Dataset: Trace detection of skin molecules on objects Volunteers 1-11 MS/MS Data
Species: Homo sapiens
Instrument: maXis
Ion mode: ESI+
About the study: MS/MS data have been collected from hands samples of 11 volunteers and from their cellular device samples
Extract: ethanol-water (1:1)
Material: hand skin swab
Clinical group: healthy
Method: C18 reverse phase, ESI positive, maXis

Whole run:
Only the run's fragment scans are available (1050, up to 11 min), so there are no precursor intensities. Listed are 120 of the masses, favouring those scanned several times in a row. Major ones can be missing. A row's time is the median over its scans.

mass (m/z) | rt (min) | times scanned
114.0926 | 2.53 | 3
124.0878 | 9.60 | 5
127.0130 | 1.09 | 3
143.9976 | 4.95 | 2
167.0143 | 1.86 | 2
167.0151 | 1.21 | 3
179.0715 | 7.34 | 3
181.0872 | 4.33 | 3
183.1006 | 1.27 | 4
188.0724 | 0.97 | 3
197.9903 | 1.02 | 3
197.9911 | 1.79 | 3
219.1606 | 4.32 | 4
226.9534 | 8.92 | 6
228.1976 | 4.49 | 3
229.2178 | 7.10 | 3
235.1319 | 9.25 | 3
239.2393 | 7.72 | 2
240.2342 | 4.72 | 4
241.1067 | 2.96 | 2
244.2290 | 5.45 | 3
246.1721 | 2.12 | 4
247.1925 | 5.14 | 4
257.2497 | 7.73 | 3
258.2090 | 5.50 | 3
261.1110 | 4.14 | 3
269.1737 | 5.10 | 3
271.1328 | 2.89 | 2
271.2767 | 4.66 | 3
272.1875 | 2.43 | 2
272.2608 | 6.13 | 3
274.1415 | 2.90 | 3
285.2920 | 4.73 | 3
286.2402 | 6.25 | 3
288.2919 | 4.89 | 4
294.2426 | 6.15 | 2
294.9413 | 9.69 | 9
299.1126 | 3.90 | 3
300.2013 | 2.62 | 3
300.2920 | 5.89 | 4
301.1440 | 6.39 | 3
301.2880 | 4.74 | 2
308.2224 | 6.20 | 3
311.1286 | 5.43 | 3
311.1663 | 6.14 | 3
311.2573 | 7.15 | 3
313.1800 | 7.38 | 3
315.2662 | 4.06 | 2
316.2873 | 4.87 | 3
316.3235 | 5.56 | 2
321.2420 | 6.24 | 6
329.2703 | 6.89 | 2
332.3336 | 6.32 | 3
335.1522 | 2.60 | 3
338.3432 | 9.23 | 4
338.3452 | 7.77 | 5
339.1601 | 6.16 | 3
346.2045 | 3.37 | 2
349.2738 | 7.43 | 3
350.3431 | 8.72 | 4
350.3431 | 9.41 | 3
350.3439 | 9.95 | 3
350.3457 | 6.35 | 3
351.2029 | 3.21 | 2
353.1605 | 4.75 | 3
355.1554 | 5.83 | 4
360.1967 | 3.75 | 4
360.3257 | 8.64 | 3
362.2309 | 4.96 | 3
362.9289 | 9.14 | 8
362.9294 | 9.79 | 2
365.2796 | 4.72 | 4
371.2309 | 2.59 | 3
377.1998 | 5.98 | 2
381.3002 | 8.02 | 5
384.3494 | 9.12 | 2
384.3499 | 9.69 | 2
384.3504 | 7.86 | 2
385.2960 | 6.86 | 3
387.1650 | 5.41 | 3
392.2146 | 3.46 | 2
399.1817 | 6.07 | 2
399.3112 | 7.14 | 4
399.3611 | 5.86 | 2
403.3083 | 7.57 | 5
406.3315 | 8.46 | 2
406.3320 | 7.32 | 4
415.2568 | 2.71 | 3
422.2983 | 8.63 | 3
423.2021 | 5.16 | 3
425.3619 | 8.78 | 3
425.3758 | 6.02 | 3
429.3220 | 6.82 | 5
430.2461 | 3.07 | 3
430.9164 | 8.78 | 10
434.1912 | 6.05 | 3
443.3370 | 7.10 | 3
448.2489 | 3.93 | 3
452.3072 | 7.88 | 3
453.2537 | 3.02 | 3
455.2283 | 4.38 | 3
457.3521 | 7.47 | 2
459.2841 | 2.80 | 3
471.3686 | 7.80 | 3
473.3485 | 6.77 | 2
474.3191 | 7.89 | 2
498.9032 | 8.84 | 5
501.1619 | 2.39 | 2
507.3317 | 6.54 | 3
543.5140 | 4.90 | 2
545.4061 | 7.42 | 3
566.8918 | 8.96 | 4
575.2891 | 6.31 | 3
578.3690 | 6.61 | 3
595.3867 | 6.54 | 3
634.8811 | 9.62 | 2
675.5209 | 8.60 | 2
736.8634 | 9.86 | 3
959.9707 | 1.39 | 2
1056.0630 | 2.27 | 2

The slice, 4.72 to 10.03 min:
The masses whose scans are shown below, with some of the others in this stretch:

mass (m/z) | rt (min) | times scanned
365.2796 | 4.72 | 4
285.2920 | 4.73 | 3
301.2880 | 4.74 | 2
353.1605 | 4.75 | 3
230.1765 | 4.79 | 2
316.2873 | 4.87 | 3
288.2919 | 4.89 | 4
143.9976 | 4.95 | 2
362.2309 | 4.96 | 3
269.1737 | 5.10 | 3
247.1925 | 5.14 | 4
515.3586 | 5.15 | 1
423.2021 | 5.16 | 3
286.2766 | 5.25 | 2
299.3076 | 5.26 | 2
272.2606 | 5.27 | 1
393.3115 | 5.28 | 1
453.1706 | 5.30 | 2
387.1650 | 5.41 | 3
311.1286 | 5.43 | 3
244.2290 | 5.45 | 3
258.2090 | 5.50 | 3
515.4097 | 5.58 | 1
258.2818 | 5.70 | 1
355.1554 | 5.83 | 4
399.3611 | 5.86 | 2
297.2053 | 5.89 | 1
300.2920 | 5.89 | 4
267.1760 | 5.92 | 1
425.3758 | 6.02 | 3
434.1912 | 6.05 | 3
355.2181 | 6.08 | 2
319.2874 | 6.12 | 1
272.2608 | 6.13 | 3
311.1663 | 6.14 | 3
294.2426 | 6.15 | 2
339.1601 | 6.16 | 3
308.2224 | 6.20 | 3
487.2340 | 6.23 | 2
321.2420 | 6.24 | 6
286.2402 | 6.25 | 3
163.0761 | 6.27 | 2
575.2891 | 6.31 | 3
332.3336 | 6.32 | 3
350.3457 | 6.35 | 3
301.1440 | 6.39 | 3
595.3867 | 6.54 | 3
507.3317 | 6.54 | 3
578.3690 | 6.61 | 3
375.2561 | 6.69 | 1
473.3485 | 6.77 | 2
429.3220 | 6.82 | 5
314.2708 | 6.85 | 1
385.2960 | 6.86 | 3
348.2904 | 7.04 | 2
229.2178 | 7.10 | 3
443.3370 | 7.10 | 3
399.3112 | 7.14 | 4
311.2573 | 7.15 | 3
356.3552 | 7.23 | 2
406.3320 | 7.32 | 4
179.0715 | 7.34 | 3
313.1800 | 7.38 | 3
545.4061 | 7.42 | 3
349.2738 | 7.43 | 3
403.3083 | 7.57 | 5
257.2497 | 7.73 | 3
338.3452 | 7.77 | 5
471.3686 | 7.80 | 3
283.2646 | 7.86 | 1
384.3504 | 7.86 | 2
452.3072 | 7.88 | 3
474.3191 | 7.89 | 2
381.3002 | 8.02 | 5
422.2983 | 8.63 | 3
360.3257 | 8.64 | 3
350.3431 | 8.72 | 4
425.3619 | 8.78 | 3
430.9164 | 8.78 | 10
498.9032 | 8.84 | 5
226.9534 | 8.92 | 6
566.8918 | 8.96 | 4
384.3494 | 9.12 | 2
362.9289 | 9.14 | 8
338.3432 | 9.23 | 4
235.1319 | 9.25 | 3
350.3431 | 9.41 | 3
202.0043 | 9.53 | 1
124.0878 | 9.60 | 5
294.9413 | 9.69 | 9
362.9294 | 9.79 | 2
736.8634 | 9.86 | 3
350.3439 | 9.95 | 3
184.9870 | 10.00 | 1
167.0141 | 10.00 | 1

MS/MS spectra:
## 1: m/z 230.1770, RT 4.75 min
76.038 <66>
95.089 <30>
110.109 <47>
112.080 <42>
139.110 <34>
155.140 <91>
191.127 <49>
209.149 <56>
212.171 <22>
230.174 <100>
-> Ion C12H24NO3+, likely [M+H]+ of C12H23NO3; structure open.

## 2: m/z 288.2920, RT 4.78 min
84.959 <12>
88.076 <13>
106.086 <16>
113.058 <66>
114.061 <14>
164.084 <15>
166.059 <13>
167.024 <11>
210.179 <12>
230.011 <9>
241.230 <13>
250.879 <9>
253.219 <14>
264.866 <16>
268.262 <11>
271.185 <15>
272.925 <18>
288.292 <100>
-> The ion is C17H38NO2+. Some main peaks are unassigned, so the spectrum may be mixed.

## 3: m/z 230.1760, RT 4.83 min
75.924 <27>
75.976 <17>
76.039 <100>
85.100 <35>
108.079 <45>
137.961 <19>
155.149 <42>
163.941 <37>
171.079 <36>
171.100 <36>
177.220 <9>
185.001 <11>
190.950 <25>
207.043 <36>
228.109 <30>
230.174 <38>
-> The ion is C12H24NO3+. A better scan would help confirm this. Some main peaks are unassigned, so the spectrum may be mixed.

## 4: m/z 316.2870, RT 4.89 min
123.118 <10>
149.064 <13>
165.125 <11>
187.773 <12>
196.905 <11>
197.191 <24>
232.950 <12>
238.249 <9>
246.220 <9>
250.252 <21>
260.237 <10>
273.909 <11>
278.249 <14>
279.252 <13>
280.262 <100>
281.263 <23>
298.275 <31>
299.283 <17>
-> The ion is C18H38NO3+. (p = 0.99).
Annotated peaks:
  123.118 = C9H15+
  197.191 = C13H25O+
  246.220 = C17H28N+
  250.252 = C17H32N+
  280.262 = C18H34NO+ loss of 2 H2O
  298.275 = C18H36NO2+ loss of H2O
Candidates for C18H34O3 [M+NH4]+, with the chance of each:
  FA 18:1+1O, CCCCCCCCC1OC1CCCCCCCC(=O)O, p=0.13
  other, p=0.87

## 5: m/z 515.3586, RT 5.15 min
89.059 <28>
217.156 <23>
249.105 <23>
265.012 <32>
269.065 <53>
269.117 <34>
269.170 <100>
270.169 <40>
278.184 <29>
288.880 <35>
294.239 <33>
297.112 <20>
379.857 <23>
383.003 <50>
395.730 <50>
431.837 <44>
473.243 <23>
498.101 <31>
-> The ion is C26H52NaO8+. Another ion of the same compound would help confirm this.

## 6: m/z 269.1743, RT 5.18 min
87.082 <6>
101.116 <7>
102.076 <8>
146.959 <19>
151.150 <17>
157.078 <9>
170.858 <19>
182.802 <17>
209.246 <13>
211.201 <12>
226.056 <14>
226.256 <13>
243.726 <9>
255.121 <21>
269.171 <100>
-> Ion formula probably C13H26NaO4+. Another ion of the same compound would help confirm this.

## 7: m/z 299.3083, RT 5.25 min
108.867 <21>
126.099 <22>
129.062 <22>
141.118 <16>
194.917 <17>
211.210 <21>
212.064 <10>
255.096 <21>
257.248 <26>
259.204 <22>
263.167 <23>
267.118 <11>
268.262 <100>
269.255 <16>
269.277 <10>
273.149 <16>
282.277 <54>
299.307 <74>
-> Ion formula probably C18H39N2O+.

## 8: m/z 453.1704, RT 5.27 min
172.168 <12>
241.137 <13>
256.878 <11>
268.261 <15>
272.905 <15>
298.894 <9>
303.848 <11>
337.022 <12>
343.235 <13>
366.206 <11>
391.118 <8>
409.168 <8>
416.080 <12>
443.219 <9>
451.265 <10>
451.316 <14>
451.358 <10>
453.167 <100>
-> Ion formula probably C24H30KO6+. Another ion of the same compound would help confirm this.

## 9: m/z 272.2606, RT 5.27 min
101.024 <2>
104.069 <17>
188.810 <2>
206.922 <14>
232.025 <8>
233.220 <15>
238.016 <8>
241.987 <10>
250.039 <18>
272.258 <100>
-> The ion is C16H34NO2+.

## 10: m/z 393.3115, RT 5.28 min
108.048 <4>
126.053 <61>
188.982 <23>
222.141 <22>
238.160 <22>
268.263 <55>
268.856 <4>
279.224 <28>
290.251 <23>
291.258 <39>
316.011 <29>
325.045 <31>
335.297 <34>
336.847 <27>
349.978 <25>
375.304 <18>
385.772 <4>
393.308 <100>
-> Tentatively Myristamidopropyl betaine, CCCCCCCCCCCCCC(=O)NCCC[N+](C)(C)CC(=O)[O-] or a related isomer (C21H42N2O3, [M+Na]+).

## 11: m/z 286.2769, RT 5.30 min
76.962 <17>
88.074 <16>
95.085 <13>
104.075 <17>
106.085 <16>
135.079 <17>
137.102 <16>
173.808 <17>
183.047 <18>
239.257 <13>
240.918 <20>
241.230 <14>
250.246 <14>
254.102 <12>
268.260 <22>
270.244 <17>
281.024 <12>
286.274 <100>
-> Ion C17H36NO2+, likely [M+H]+ of C17H35NO2; structure open. Some main peaks are unassigned, so the spectrum may be mixed.

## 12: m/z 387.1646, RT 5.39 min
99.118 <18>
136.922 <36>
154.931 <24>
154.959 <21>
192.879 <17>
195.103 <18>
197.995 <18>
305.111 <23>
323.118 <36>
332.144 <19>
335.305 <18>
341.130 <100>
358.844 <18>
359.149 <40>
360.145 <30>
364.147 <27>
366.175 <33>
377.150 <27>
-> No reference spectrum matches. Formula: undetermined.

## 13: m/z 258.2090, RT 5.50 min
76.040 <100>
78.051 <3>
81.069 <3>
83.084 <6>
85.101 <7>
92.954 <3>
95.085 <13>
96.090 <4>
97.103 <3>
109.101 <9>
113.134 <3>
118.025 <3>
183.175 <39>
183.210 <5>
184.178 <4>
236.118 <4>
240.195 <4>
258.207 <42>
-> [M+H]+ of C14H27NO3; probably N-Lauroylglycine, CCCCCCCCCCCC(=O)NCC(=O)O or a near isomer. (p = 0.88). Likely class: Carboxylic acids and derivatives.
Annotated peaks:
  76.040 = C2H6NO2+
  85.101 = C6H13+
  95.085 = C7H11+
  109.101 = C8H13+
  183.175 = C12H23O+ loss of C2H5NO2
  183.210 = C13H27+ loss of CHNO3
  258.207 = C14H28NO3+ precursor

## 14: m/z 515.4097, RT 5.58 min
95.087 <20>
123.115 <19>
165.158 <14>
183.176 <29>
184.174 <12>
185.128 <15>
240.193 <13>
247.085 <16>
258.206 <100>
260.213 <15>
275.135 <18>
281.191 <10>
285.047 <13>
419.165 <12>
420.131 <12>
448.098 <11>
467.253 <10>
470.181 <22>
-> Appears at about the same time as scan 13, and together they fit one molecule, C14H27NO3, as [M+H]+ there and [2M+H]+ here. That would make the ion C28H55N2O6+.

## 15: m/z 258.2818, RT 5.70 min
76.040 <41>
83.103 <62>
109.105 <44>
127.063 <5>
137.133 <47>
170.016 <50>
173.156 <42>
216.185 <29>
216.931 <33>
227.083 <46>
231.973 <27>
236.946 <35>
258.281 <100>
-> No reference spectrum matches. Formula: undetermined.

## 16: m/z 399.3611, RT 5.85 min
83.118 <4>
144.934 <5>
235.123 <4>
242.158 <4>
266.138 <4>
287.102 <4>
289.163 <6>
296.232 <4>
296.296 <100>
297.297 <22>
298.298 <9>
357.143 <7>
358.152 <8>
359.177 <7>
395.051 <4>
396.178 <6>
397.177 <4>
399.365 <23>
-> Ion C23H47N2O3+, likely [M+H]+ of C23H46N2O3; structure open. (p = 0.98). Likely class: Carboxylic acids and derivatives.
Annotated peaks:
  296.296 = C19H38NO+
Candidates for C23H46N2O3 [M+H]+, with the chance of each:
  pendecamaine, CCCCCCCCCCCCCCCC(=O)NCCC[N+](C)(C)CC(=O)[O-], p=0.50
  other, p=0.50

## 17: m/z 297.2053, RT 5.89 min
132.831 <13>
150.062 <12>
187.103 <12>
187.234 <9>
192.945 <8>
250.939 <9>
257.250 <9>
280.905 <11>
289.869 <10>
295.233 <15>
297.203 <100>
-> Ion formula probably C15H30NaO4+. Another ion of the same compound would help confirm this.

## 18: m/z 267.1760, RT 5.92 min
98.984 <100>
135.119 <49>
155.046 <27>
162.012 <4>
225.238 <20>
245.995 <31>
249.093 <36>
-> The ion is C12H28O4P+. A better scan would help confirm this.

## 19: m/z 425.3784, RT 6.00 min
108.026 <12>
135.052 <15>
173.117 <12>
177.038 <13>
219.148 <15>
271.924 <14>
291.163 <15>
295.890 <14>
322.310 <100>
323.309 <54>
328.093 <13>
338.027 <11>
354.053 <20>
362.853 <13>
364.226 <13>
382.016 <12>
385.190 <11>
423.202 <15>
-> Ion formula probably C25H49N2O3+. Some main peaks are unassigned, so the spectrum may be mixed.

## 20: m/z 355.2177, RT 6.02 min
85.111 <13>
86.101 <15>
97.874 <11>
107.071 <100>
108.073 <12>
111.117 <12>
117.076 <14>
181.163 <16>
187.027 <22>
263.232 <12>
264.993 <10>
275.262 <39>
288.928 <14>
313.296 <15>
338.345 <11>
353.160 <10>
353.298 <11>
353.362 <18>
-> Ion formula probably C16H35O6S+. Another ion of the same compound would help confirm this. Some main peaks are unassigned, so the spectrum may be mixed.

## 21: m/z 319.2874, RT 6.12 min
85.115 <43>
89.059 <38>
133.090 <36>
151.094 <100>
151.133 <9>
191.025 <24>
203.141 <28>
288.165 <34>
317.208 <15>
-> Ion C18H39O4+, likely [M+H]+ of C18H38O4; structure open. Some main peaks are unassigned, so the spectrum may be mixed.

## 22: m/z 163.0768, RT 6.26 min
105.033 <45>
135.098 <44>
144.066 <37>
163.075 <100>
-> Ion C10H11O2+, likely [M+H]+ of C10H10O2; structure open.

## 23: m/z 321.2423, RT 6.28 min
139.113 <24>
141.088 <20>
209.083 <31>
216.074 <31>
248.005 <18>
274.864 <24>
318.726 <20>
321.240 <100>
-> Ion formula probably C18H34NaO3+. Another ion of the same compound would help confirm this.

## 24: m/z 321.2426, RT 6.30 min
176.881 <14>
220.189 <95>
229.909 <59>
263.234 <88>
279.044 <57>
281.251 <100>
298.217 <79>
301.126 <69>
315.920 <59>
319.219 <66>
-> Ion formula probably C18H34NaO3+. Another ion of the same compound would help confirm this. Some main peaks are unassigned, so the spectrum may be mixed.

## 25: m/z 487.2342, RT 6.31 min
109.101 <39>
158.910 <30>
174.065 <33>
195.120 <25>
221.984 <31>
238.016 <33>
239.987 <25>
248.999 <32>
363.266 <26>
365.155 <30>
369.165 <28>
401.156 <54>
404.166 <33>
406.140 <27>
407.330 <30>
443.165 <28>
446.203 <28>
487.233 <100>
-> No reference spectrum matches. Formula: undetermined.

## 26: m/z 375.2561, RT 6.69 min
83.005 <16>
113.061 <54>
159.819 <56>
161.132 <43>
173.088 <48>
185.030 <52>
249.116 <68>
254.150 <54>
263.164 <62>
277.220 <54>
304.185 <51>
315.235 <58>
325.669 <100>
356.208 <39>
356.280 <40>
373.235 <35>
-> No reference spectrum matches. Formula: undetermined.

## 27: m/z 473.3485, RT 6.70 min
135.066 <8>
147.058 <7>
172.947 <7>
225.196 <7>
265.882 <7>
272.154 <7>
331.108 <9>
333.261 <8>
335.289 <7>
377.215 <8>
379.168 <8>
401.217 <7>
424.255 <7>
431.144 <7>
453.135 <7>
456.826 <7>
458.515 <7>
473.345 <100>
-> Ion formula probably C24H50NaO7+. Another ion of the same compound would help confirm this.

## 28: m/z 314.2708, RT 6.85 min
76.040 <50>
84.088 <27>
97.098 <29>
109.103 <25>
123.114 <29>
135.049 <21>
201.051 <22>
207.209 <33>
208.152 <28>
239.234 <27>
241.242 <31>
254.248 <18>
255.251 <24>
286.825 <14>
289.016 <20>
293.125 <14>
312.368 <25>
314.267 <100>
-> Tentatively N-palmitoylglycine, CCCCCCCCCCCCCCCC(=O)NCC(=O)O or a related isomer (C18H35NO3, [M+H]+). Some main peaks are unassigned, so the spectrum may be mixed.

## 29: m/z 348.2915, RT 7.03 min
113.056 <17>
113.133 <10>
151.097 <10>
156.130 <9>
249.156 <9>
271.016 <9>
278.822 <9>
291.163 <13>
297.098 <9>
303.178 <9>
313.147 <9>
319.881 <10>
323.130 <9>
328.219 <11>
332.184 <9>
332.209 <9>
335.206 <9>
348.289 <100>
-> Ion formula probably C20H39NNaO2+. Another ion of the same compound would help confirm this.

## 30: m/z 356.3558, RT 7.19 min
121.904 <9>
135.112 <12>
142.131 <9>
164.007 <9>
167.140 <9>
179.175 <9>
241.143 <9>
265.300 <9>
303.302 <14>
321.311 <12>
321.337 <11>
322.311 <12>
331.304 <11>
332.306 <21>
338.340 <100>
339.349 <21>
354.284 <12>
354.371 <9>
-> The ion is C22H46NO2+. (p = 0.96).
Annotated peaks:
  322.311 = C21H40NO+
  338.340 = C22H44NO+ loss of H2O

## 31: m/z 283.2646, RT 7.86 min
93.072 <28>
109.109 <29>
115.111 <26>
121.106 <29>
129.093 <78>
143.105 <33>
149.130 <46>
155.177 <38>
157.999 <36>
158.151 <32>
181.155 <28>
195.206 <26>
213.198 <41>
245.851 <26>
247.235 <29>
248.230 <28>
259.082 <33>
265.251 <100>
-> Tentatively the lipid FA 18:1 (C18H34O2, [M+H]+). Some main peaks are unassigned, so the spectrum may be mixed.

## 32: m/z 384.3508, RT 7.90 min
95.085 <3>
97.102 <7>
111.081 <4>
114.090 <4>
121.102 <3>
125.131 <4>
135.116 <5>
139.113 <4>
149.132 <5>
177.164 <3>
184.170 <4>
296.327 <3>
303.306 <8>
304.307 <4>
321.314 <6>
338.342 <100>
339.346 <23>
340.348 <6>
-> Ion C23H46NO3+, likely [M+H]+ of C23H45NO3; structure open. (p = 0.99).
Annotated peaks:
  97.102 = C7H13+
  135.116 = C10H15+
  149.132 = C11H17+
  184.170 = C11H22NO+
  303.306 = C22H39+
  321.314 = C22H41O+ loss of CH5NO2
  338.342 = C22H44NO+ loss of CH2O2

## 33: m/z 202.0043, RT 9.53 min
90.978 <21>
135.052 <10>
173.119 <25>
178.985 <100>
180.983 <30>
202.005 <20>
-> Reads as inorganic or metal-containing ion. (p = 0.80)

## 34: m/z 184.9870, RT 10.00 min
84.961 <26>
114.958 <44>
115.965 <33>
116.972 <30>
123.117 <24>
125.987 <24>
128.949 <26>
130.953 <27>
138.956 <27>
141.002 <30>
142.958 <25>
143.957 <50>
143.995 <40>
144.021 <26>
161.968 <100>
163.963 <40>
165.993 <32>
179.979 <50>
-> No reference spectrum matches. Formula: undetermined. Precursor loses 3 H2O to 130.953.

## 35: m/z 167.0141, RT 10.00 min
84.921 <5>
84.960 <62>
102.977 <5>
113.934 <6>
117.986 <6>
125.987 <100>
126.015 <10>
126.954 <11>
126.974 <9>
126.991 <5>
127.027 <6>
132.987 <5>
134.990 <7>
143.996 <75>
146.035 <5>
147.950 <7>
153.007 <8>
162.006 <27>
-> Reads as manganese adduct ion (MnC6H10NO+). (p = 0.63)

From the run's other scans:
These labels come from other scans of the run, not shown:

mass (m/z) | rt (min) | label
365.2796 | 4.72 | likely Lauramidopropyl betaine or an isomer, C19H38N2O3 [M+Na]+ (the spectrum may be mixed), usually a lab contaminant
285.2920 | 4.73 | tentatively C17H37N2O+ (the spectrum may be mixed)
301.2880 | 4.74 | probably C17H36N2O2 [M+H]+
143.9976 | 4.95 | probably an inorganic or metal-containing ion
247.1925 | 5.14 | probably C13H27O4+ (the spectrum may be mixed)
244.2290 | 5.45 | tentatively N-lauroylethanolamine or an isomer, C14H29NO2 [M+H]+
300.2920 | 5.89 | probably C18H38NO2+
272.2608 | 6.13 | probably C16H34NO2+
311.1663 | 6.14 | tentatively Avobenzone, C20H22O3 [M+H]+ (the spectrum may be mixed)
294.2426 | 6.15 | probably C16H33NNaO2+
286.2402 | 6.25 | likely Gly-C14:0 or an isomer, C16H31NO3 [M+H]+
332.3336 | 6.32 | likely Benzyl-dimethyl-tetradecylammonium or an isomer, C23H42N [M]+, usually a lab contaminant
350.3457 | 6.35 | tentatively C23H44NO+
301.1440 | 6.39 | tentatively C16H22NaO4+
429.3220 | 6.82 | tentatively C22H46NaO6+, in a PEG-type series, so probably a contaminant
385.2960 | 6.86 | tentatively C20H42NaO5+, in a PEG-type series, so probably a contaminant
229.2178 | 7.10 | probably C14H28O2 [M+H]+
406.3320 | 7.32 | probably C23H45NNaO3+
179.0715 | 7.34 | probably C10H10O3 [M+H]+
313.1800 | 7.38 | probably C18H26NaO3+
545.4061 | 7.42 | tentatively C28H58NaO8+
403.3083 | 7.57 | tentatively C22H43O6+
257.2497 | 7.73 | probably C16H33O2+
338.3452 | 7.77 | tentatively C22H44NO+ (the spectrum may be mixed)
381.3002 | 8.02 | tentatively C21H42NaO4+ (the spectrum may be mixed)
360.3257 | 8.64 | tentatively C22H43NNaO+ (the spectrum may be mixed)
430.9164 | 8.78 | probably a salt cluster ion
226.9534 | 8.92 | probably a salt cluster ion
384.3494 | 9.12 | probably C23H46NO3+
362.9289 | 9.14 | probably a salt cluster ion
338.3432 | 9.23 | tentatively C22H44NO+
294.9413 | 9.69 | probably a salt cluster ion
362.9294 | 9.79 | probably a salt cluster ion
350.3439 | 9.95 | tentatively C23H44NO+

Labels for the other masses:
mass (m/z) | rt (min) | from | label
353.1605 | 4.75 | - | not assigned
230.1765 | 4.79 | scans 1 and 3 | probably C12H23NO3 [M+H]+
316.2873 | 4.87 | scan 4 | C18H38NO3+
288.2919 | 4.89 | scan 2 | probably C17H38NO2+ (the spectrum may be mixed)
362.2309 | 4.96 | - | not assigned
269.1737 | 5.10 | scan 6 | tentatively C13H26NaO4+
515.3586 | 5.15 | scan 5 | probably C26H52NaO8+
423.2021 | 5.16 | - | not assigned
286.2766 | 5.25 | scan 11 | probably C17H35NO2 [M+H]+ (the spectrum may be mixed)
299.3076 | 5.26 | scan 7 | tentatively C18H39N2O+
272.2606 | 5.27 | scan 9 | probably C16H34NO2+
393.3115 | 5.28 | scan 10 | tentatively Myristamidopropyl betaine or an isomer, C21H42N2O3 [M+Na]+, usually a lab contaminant
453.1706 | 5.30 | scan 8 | tentatively C24H30KO6+
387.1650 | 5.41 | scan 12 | not assigned
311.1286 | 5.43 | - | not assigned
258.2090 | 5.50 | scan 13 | likely N-Lauroylglycine or an isomer, C14H27NO3 [M+H]+
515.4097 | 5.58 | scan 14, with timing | probably [2M+H]+ of the molecule that gives 258.2090 (likely N-Lauroylglycine or an isomer)
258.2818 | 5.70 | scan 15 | not assigned
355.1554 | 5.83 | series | probably a PEG-type polymer or detergent, one of a series 44.026 Da apart in neutral mass
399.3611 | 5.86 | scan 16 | probably C23H46N2O3 [M+H]+
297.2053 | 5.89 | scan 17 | tentatively C15H30NaO4+
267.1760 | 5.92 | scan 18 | probably C12H28O4P+
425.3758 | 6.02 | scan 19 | tentatively C25H49N2O3+ (the spectrum may be mixed)
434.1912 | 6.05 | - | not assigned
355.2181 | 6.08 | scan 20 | tentatively C16H35O6S+ (the spectrum may be mixed)
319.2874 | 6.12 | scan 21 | probably C18H38O4 [M+H]+ (the spectrum may be mixed)
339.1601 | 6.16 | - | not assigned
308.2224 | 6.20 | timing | probably [M+Na]+ of the molecule that gives 286.2402 (likely Gly-C14:0 or an isomer)
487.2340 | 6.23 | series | probably a PEG-type polymer or detergent, one of a series 44.026 Da apart in neutral mass
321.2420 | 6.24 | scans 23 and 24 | tentatively C18H34NaO3+
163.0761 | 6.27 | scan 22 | probably C10H10O2 [M+H]+
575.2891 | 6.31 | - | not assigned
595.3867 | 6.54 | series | probably a PEG-type polymer or detergent, one of a series 44.026 Da apart in neutral mass
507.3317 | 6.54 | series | probably a PEG-type polymer or detergent, one of a series 44.026 Da apart in neutral mass
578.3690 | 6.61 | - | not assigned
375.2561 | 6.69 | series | probably a PEG-type polymer or detergent, one of a series 44.026 Da apart in neutral mass
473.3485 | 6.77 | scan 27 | tentatively C24H50NaO7+, in a PEG-type series, so probably a contaminant
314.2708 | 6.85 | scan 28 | tentatively N-palmitoylglycine or an isomer, C18H35NO3 [M+H]+ (the spectrum may be mixed)
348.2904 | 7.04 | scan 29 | tentatively C20H39NNaO2+
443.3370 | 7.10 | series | probably a PEG-type polymer or detergent, one of a series 44.026 Da apart in neutral mass
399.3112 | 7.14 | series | probably a PEG-type polymer or detergent, one of a series 44.026 Da apart in neutral mass
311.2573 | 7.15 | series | probably a PEG-type polymer or detergent, one of a series 44.026 Da apart in neutral mass
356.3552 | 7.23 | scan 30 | C22H46NO2+
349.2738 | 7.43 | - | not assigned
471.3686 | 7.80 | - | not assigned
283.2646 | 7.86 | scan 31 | tentatively FA 18:1, C18H34O2 [M+H]+ (the spectrum may be mixed)
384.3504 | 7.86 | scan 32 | probably C23H45NO3 [M+H]+
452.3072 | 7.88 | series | probably a PEG-type polymer or detergent, one of a series 44.026 Da apart in neutral mass
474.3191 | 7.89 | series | probably a PEG-type polymer or detergent, one of a series 44.026 Da apart in neutral mass
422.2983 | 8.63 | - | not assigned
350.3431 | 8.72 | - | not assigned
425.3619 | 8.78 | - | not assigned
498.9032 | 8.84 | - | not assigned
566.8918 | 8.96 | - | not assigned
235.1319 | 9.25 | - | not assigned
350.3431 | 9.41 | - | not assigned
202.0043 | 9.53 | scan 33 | probably an inorganic or metal-containing ion
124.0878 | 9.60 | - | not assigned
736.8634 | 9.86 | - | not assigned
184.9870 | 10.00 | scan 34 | not assigned
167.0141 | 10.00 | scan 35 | probably a manganese adduct ion

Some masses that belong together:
- At 5.50 min, 2 masses probably come from one molecule, likely N-Lauroylglycine or an isomer (C14H27NO3): 258.2090 [M+H]+ and 515.4097 [2M+H]+.
- At 6.25 min, 2 masses probably come from one molecule, likely Gly-C14:0 or an isomer (C16H31NO3): 286.2402 [M+H]+ and 308.2224 [M+Na]+.